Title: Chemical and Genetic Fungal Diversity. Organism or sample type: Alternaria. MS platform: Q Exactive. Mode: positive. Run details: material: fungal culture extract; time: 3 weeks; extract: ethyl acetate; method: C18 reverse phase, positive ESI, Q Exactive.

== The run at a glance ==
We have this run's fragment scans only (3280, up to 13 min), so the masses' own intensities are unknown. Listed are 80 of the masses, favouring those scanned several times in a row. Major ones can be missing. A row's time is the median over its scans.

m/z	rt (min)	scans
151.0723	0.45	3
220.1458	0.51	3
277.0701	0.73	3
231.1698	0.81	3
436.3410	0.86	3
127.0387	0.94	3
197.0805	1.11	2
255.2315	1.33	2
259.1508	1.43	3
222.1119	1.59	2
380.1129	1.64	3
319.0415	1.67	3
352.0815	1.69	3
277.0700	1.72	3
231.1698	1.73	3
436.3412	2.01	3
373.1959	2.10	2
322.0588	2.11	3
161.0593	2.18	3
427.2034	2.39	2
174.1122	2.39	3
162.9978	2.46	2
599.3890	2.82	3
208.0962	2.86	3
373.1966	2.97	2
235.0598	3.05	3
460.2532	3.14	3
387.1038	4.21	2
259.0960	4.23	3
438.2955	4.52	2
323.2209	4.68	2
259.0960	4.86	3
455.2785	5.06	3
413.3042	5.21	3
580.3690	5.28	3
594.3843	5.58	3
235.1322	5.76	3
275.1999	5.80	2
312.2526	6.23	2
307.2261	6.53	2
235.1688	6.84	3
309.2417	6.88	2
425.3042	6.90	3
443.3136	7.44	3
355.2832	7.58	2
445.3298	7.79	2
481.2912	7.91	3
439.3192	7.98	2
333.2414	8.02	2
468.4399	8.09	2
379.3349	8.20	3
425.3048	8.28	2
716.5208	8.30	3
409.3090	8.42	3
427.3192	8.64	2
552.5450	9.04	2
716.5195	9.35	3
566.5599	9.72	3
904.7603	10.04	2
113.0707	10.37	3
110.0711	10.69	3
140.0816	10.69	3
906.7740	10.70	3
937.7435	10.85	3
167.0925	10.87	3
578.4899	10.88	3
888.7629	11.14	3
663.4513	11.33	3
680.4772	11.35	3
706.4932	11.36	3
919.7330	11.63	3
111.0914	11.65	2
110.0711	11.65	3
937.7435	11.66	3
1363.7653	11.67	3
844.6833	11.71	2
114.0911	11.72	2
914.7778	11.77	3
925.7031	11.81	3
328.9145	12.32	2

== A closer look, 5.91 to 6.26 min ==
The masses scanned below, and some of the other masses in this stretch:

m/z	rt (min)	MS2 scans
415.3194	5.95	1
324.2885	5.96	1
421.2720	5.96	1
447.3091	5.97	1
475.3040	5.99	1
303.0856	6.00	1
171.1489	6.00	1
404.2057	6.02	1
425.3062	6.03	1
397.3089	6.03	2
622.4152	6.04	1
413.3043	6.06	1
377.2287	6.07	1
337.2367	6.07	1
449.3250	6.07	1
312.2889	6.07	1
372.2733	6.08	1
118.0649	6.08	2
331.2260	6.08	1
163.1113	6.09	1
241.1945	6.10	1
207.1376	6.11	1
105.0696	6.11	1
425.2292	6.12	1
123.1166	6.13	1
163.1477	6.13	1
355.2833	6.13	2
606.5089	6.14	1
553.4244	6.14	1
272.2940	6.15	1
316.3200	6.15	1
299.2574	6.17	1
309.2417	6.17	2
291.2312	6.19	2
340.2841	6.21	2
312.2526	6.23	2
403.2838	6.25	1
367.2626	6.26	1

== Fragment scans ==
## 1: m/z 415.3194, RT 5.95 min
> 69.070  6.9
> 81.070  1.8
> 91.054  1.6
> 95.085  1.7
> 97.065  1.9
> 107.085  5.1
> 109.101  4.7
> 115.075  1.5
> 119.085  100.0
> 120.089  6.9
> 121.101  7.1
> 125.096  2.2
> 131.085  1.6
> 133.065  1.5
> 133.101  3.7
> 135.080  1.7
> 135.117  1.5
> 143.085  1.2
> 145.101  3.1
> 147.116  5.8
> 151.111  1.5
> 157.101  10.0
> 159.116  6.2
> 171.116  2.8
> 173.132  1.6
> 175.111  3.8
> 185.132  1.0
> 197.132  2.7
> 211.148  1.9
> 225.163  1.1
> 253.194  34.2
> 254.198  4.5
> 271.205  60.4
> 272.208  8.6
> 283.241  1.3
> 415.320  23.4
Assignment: Level 3: C27H42O3 | [M+H]+ | diosgenin or isomer | C12=CCC3C(CCC4(C)C3CC3OC5(CCC(C)CO5)C(C)C34)C1(C)CCC(O)C2. (Lipids and lipid-like molecules / Prenol lipids).
Peak assignments: 415.320 C27H43O3+ precursor; 283.241 C21H31+; 271.205 C19H27O+; 253.194 C19H25+; 225.163 C17H21+; 211.148 C16H19+; 197.132 C15H17+; 185.132 C14H17+; 175.111 C12H15O+; 173.132 C13H17+; 171.116 C13H15+; 159.116 C12H15+; 157.101 C12H13+; 151.111 C10H15O+; 147.116 C11H15+; 145.101 C11H13+; 143.085 C11H11+; 135.117 C10H15+; 133.101 C10H13+; 131.085 C10H11+; 119.085 C9H11+; 109.101 C8H13+; 107.085 C8H11+; 95.085 C7H11+; 91.054 C7H7+; 81.070 C6H9+

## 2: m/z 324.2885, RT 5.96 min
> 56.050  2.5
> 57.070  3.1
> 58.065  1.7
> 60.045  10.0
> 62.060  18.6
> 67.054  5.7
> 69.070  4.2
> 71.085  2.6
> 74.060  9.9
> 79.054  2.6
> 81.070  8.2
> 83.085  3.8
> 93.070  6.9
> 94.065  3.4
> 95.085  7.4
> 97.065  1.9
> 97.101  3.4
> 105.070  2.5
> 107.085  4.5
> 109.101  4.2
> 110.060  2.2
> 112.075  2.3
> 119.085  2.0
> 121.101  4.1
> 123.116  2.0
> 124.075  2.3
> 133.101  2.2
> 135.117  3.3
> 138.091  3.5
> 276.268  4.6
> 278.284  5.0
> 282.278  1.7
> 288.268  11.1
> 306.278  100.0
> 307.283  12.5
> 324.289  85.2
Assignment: Ion formula C20H38NO2+; adduct and structure open. Confidence 1.00.
Peak assignments: 324.289 C20H38NO2+ precursor; 306.278 C20H36NO+ (H2O lost); 288.268 C20H34N+ (2 H2O lost); 278.284 C19H36N+ (CH2O2 lost); 276.268 C19H34N+ (CH4O2 lost); 109.101 C8H13+; 107.085 C8H11+; 95.085 C7H11+; 93.070 C7H9+; 81.070 C6H9+; 74.060 C3H8NO+; 69.070 C5H9+; 67.054 C5H7+; 62.060 C2H8NO+; 60.045 C2H6NO+

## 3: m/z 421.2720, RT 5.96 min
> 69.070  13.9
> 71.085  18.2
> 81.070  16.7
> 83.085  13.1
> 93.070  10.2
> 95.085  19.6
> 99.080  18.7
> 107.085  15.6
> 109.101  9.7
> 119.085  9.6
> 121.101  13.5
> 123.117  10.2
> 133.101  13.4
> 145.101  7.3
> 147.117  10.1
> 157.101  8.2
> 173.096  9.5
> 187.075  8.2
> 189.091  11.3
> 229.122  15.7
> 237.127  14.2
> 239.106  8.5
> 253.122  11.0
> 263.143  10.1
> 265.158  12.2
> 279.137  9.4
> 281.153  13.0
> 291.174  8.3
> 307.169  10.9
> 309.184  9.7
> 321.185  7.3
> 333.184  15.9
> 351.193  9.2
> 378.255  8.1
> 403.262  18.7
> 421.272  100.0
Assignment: Ion formula C28H37O3+; adduct and structure open. Confidence 0.99.
Peak assignments: 421.272 C28H37O3+ precursor; 403.262 C28H35O2+ (H2O lost); 378.255 C26H34O2+•; 351.193 C23H27O3+ (C5H10 lost); 333.184 C23H25O2+ (C5H12O lost); 309.184 C21H25O2+; 307.169 C21H23O2+; 291.174 C21H23O+; 281.153 C19H21O2+; 279.137 C19H19O2+; 265.158 C19H21O+; 263.143 C19H19O+; 253.122 C17H17O2+; 239.106 C16H15O2+; 237.127 C17H17O+; 229.122 C15H17O2+; 189.091 C12H13O2+; 187.075 C12H11O2+; 173.096 C12H13O+; 157.101 C12H13+; 147.117 C11H15+; 145.101 C11H13+; 133.101 C10H13+; 123.117 C9H15+; 119.085 C9H11+; 109.101 C8H13+; 107.085 C8H11+; 99.080 C6H11O+; 95.085 C7H11+; 93.070 C7H9+; 83.085 C6H11+; 81.070 C6H9+; 71.085 C5H11+; 69.070 C5H9+

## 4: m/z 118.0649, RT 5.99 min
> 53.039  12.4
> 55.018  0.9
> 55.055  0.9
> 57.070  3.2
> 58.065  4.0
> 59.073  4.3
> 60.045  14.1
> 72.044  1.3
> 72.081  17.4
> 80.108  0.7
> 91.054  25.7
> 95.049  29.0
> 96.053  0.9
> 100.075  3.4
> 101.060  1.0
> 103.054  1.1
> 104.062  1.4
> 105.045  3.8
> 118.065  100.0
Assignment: Tentative composition C8H8N+.

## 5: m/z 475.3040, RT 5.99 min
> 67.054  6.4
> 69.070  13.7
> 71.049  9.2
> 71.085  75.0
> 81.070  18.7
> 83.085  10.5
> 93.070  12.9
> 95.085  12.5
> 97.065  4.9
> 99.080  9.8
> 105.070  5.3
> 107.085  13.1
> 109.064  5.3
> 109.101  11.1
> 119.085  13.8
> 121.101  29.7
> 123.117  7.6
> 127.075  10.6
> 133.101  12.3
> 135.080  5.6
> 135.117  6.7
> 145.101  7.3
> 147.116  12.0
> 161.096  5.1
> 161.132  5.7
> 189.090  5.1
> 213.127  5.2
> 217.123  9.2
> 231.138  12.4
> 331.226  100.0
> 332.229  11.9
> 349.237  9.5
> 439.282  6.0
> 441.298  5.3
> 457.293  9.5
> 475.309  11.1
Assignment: Tentative composition C28H43O6+. A better scan would help confirm this. Confidence 0.90.
Peak assignments: 475.309 C28H43O6+ precursor; 457.293 C28H41O5+ (H2O lost); 439.282 C28H39O4+ (2 H2O lost); 349.237 C21H33O4+; 331.226 C21H31O3+; 231.138 C15H19O2+; 217.123 C14H17O2+; 213.127 C15H17O+; 189.090 C12H13O2+; 161.132 C12H17+; 161.096 C11H13O+; 147.116 C11H15+; 145.101 C11H13+; 135.117 C10H15+; 135.080 C9H11O+; 133.101 C10H13+; 127.075 C7H11O2+; 123.117 C9H15+; 119.085 C9H11+; 109.101 C8H13+; 109.064 C7H9O+; 107.085 C8H11+; 105.070 C8H9+; 99.080 C6H11O+; 97.065 C6H9O+; 95.085 C7H11+; 93.070 C7H9+; 83.085 C6H11+; 81.070 C6H9+; 71.085 C5H11+; 71.049 C4H7O+; 69.070 C5H9+; 67.054 C5H7+

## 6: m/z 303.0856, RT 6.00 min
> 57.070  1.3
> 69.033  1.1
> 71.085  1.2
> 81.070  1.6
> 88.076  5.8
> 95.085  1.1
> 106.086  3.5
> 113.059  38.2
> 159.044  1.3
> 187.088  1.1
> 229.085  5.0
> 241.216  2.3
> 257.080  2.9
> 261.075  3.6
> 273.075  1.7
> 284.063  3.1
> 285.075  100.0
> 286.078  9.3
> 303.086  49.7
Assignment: Likely formula C16H14O6 ([M+H]+, ion C16H15O6+). Confidence 0.86.
Peak assignments: 303.086 C16H15O6+ precursor; 285.075 C16H13O5+ (H2O lost); 229.085 C14H13O3+ (C2H2O3 lost); 113.059 C6H9O2+

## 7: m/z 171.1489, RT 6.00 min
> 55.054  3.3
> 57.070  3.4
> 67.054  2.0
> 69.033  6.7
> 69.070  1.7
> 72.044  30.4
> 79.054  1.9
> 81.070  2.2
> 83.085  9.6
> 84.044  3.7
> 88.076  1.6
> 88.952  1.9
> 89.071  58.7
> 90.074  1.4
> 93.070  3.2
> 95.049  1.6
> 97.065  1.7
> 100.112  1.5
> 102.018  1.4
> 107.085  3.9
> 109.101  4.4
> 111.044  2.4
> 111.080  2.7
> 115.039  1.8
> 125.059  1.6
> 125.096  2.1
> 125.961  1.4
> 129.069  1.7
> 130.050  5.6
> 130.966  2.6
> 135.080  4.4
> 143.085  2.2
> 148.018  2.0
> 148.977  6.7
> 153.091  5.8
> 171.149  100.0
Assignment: [M+H]+ of C9H18N2O; best candidate, uncertain: 3-Cyclohexyl-1,1-dimethylurea, CN(C)C(=O)NC1CCCCC1. Confidence 0.60.
Peak assignments: 171.149 C9H19N2O+ precursor; 111.080 C7H11O+ (C2H8N2 lost); 109.101 C8H13+ (CH6N2O lost); 107.085 C8H11+; 93.070 C7H9+; 89.071 C3H9N2O+ (C6H10 lost); 84.044 C4H6NO+ (C5H13N lost); 83.085 C6H11+ (C3H8N2O lost); 72.044 C3H6NO+ (C6H13N lost); 69.033 C4H5O+; 57.070 C4H9+; 55.054 C4H7+
Ranked candidates for C9H18N2O [M+H]+: 3-Cyclohexyl-1,1-dimethylurea, CN(C)C(=O)NC1CCCCC1, p=0.60; none of these, p=0.40

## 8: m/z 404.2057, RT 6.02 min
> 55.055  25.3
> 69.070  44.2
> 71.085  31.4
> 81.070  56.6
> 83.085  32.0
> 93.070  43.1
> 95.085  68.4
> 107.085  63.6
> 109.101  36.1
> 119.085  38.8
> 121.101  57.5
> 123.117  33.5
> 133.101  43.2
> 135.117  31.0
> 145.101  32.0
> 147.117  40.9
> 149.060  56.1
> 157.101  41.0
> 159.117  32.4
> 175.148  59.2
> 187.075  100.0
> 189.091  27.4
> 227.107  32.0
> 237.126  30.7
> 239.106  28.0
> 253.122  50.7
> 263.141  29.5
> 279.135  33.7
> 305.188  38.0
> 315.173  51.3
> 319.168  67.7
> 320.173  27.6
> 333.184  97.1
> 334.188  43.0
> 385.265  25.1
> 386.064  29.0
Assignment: Ion formula C22H30NO6+; adduct and structure open. A better scan would help confirm this. Confidence 0.97.
Peak assignments: 253.122 C17H17O2+; 239.106 C16H15O2+; 237.126 C17H17O+; 227.107 C15H15O2+; 189.091 C12H13O2+; 187.075 C12H11O2+; 175.148 C13H19+; 159.117 C12H15+; 157.101 C12H13+; 149.060 C9H9O2+; 147.117 C11H15+; 145.101 C11H13+; 135.117 C10H15+; 133.101 C10H13+; 123.117 C9H15+; 119.085 C9H11+; 109.101 C8H13+; 107.085 C8H11+; 95.085 C7H11+; 93.070 C7H9+; 83.085 C6H11+; 81.070 C6H9+; 71.085 C5H11+; 69.070 C5H9+; 55.055 C4H7+

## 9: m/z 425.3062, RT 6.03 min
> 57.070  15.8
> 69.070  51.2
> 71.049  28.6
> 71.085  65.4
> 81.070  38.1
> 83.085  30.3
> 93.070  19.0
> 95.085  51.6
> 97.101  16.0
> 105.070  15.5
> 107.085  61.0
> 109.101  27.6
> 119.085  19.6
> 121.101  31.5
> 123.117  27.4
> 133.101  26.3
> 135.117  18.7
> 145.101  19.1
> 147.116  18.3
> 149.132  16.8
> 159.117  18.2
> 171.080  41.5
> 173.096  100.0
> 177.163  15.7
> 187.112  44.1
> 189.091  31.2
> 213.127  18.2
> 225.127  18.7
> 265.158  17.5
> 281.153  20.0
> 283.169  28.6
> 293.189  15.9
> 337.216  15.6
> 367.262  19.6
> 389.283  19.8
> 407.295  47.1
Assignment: By mass alone: 159.117 C12H15+, 149.132 C11H17+, 147.116 C11H15+, 145.101 C11H13+, 135.117 C10H15+, 133.101 C10H13+, 123.117 C9H15+, 119.085 C9H11+, 109.101 C8H13+, 107.085 C8H11+, 105.070 C8H9+, 97.101 C7H13+, 95.085 C7H11+, 93.070 C7H9+, 83.085 C6H11+, 81.070 C6H9+, 71.085 C5H11+, 71.049 C4H7O+, 69.070 C5H9+, 57.070 C4H9+. Formula: undetermined. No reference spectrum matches.

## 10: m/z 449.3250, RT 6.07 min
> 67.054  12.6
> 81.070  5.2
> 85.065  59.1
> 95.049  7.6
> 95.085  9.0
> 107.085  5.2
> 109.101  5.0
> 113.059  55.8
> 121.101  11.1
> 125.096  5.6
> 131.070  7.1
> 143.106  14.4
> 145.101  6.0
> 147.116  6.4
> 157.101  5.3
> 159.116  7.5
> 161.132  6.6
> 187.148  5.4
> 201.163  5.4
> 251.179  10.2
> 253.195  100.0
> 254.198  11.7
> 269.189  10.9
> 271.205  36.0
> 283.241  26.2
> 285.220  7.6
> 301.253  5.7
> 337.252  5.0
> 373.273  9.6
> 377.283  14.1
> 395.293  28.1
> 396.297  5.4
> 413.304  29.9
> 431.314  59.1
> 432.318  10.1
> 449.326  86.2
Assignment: Tentative composition C27H45O5+. Confidence 0.59.
Peak assignments: 449.326 C27H45O5+ precursor; 431.314 C27H43O4+ (H2O lost); 413.304 C27H41O3+ (2 H2O lost); 395.293 C27H39O2+ (3 H2O lost); 377.283 C27H37O+; 373.273 C24H37O3+ (C3H8O2 lost); 337.252 C24H33O+; 301.253 C21H33O+; 285.220 C20H29O+; 283.241 C21H31+; 271.205 C19H27O+; 201.163 C15H21+; 187.148 C14H19+; 161.132 C12H17+; 159.116 C12H15+; 157.101 C12H13+; 147.116 C11H15+; 145.101 C11H13+; 143.106 C8H15O2+; 131.070 C6H11O3+; 125.096 C8H13O+; 113.059 C6H9O2+; 109.101 C8H13+; 107.085 C8H11+; 95.085 C7H11+; 95.049 C6H7O+; 85.065 C5H9O+; 81.070 C6H9+; 67.054 C5H7+

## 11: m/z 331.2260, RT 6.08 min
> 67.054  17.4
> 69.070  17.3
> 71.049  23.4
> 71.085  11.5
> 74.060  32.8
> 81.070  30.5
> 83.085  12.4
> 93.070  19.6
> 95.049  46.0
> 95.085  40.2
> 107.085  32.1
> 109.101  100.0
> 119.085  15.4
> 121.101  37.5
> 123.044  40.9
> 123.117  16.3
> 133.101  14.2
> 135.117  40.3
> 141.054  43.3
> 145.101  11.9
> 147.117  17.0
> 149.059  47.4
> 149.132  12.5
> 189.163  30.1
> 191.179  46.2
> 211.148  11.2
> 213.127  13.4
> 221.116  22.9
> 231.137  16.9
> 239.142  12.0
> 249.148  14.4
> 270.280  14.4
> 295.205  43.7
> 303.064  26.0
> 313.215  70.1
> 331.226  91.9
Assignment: Likely formula C21H30O3 ([M+H]+, ion C21H31O3+). Confidence 0.87. Class: Prenol lipids.
Peak assignments: 331.226 C21H31O3+ precursor; 313.215 C21H29O2+ (H2O lost); 295.205 C21H27O+ (2 H2O lost); 249.148 C15H21O3+ (C6H10 lost); 231.137 C15H19O2+; 221.116 C13H17O3+; 213.127 C15H17O+; 211.148 C16H19+; 191.179 C14H23+; 189.163 C14H21+; 149.132 C11H17+; 149.059 C9H9O2+; 147.117 C11H15+; 145.101 C11H13+; 141.054 C7H9O3+; 135.117 C10H15+; 133.101 C10H13+; 123.117 C9H15+; 123.044 C7H7O2+; 119.085 C9H11+; 109.101 C8H13+; 107.085 C8H11+; 95.085 C7H11+; 95.049 C6H7O+; 93.070 C7H9+; 83.085 C6H11+; 81.070 C6H9+; 71.085 C5H11+; 71.049 C4H7O+; 69.070 C5H9+; 67.054 C5H7+

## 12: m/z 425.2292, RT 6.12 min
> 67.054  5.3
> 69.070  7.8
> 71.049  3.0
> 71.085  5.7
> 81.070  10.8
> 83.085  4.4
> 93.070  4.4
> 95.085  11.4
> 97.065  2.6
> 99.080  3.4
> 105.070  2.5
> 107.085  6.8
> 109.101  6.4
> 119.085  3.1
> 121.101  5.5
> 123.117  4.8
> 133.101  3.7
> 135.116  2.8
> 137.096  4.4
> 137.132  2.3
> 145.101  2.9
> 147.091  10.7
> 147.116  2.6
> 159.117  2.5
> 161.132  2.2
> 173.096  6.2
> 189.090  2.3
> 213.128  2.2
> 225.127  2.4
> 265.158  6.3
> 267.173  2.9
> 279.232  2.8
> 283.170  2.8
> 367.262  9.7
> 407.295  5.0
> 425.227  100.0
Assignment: Likely formula C24H34O5 ([M+Na]+, ion C24H34NaO5+). A better scan would help confirm this. Confidence 0.76.
Peak assignments: 425.227 C24H34NaO5+ precursor; 279.232 C18H31O2+; 267.173 C19H23O+; 265.158 C19H21O+; 225.127 C16H17O+; 213.128 C15H17O+; 189.090 C12H13O2+; 173.096 C12H13O+; 161.132 C12H17+; 159.117 C12H15+; 147.116 C11H15+; 145.101 C11H13+; 137.132 C10H17+; 137.096 C9H13O+; 135.116 C10H15+; 133.101 C10H13+; 123.117 C9H15+; 119.085 C9H11+; 109.101 C8H13+; 107.085 C8H11+; 105.070 C8H9+; 99.080 C6H11O+; 97.065 C6H9O+; 95.085 C7H11+; 93.070 C7H9+; 83.085 C6H11+; 81.070 C6H9+; 71.085 C5H11+; 71.049 C4H7O+; 69.070 C5H9+; 67.054 C5H7+
Ranked candidates for C24H34O5 [M+Na]+: Gamabufotalin, CC12CCC(O)CC1CCC1C2C(O)CC2(C)C(c3ccc(=O)oc3)CCC12O, p=0.14; Telocinobufagin, CC12CCC(O)CC1(O)CCC1C2CCC2(C)C(c3ccc(=O)oc3)CCC12O, p=0.07; none of these, p=0.79

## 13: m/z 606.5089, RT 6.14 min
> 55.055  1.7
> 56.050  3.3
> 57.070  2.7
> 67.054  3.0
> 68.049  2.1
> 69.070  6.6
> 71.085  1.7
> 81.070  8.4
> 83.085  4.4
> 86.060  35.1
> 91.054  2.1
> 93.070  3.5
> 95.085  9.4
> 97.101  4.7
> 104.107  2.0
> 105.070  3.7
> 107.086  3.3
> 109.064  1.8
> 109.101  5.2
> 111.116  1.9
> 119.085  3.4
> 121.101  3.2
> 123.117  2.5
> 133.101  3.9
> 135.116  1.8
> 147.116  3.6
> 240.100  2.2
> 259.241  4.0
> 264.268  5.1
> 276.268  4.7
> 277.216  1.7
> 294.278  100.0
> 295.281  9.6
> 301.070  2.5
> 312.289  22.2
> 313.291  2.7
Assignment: Tentative composition C37H68NO5+. This spectrum alone may not be enough to confirm it. Confidence 0.51.
Peak assignments: 312.289 C19H38NO2+; 294.278 C19H36NO+; 276.268 C19H34N+; 264.268 C18H34N+; 109.101 C8H13+; 97.101 C7H13+; 95.085 C7H11+; 83.085 C6H11+; 81.070 C6H9+; 69.070 C5H9+

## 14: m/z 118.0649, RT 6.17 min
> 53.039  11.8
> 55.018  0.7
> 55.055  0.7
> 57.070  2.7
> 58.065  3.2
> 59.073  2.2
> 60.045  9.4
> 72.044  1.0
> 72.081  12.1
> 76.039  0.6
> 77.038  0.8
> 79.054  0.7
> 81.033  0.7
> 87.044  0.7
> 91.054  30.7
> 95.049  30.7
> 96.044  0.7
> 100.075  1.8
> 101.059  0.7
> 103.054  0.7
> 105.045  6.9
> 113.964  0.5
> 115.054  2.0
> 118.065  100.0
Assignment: Ion formula C8H8N+; adduct and structure open.

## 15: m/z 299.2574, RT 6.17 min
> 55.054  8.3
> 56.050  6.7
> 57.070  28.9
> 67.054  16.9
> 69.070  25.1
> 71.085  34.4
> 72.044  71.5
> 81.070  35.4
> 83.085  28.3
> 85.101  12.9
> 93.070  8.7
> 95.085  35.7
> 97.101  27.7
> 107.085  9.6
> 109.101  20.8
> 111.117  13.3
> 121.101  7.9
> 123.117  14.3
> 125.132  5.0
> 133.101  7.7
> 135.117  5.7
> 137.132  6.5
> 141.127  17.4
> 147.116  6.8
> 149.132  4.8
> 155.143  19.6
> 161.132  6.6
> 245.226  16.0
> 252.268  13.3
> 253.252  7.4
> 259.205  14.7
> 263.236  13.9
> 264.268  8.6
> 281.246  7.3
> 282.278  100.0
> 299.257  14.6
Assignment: Likely formula C18H34O3 ([M+H]+, ion C18H35O3+). Confidence 0.80. Class: Fatty Acyls.
Peak assignments: 299.257 C18H35O3+ precursor; 281.246 C18H33O2+ (H2O lost); 263.236 C18H31O+ (2 H2O lost); 253.252 C17H33O+ (CH2O2 lost); 245.226 C18H29+ (3 H2O lost); 161.132 C12H17+; 155.143 C10H19O+; 149.132 C11H17+; 147.116 C11H15+; 141.127 C9H17O+; 137.132 C10H17+; 135.117 C10H15+; 133.101 C10H13+; 125.132 C9H17+; 123.117 C9H15+; 111.117 C8H15+; 109.101 C8H13+; 107.085 C8H11+; 97.101 C7H13+; 95.085 C7H11+; 93.070 C7H9+; 85.101 C6H13+; 83.085 C6H11+; 81.070 C6H9+; 71.085 C5H11+; 69.070 C5H9+; 67.054 C5H7+; 57.070 C4H9+; 55.054 C4H7+
Ranked candidates for C18H34O3 [M+H]+: 9-Oxooctadecanoic acid, CCCCCCCCCC(=O)CCCCCCCC(=O)O, p=0.46; 10-Oxooctadecanoic acid, CCCCCCCCC(=O)CCCCCCCCC(=O)O, p=0.05; FA 18:1+1O, CCCCCCCCC1OC1CCCCCCCC(=O)O, p=0.04; none of these, p=0.45

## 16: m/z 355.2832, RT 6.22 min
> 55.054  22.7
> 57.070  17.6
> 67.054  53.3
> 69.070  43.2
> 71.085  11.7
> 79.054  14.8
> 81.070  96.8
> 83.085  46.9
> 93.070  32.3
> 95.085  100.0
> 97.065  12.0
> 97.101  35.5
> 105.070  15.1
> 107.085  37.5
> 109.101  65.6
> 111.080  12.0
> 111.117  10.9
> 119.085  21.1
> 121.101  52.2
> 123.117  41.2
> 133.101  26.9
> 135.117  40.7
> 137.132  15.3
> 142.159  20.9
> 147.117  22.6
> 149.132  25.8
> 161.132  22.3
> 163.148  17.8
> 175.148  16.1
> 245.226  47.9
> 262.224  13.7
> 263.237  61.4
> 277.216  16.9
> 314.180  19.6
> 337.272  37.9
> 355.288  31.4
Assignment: Likely formula C21H38O4 ([M+H]+, ion C21H39O4+). Confidence 0.96.
Peak assignments: 337.272 C21H37O3+ (H2O lost); 277.216 C18H29O2+; 263.237 C18H31O+ (C3H8O3 lost); 245.226 C18H29+; 175.148 C13H19+; 163.148 C12H19+; 161.132 C12H17+; 149.132 C11H17+; 147.117 C11H15+; 137.132 C10H17+; 135.117 C10H15+; 133.101 C10H13+; 123.117 C9H15+; 119.085 C9H11+; 111.117 C8H15+; 111.080 C7H11O+; 109.101 C8H13+; 107.085 C8H11+; 105.070 C8H9+; 97.101 C7H13+; 97.065 C6H9O+; 95.085 C7H11+; 93.070 C7H9+; 83.085 C6H11+; 81.070 C6H9+; 79.054 C6H7+; 71.085 C5H11+; 69.070 C5H9+; 67.054 C5H7+; 57.070 C4H9+; 55.054 C4H7+

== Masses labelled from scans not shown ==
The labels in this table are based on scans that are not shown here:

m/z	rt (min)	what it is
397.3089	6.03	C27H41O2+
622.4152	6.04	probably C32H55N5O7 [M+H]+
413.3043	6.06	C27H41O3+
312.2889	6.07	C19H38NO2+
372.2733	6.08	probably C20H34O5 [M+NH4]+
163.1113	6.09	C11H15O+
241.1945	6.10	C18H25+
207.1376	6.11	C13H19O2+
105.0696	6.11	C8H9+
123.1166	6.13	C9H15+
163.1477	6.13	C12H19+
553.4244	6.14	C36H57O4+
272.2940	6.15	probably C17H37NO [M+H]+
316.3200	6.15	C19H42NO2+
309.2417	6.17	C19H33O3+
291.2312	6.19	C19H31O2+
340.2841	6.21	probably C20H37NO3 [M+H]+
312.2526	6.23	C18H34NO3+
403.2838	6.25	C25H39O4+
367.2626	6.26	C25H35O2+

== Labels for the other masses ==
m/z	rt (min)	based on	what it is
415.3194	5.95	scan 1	tentatively diosgenin or an isomer, C27H42O3 [M+H]+
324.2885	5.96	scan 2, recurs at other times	C20H38NO2+ (perhaps background, or a peak's tail)
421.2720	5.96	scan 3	C28H37O3+
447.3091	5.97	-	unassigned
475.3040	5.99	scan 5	tentatively C28H43O6+
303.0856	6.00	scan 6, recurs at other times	probably C16H14O6 [M+H]+ (perhaps background, or a peak's tail)
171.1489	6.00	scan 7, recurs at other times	tentatively 3-Cyclohexyl-1,1-dimethylurea, C9H18N2O [M+H]+ (perhaps background, or a peak's tail)
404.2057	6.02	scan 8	probably C22H30NO6+
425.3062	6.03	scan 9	unassigned
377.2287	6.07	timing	probably [M+Na]+ of the molecule that gives 372.2733 (C20H34O5)
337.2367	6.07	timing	probably [M+H-H2O]+ of the molecule that gives 372.2733 (C20H34O5)
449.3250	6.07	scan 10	tentatively C27H45O5+
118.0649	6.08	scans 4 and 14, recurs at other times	tentatively C8H8N+ (perhaps background, or a peak's tail)
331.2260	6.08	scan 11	probably C21H30O3 [M+H]+
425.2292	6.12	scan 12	probably C24H34O5 [M+Na]+
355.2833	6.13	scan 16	probably C21H38O4 [M+H]+
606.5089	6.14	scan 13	tentatively C37H68NO5+
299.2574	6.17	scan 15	probably C18H34O3 [M+H]+

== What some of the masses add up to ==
- At 6.08 min, 3 masses probably come from one molecule, C20H34O5: 372.2733 [M+NH4]+, 377.2287 [M+Na]+ and 337.2367 [M+H-H2O]+.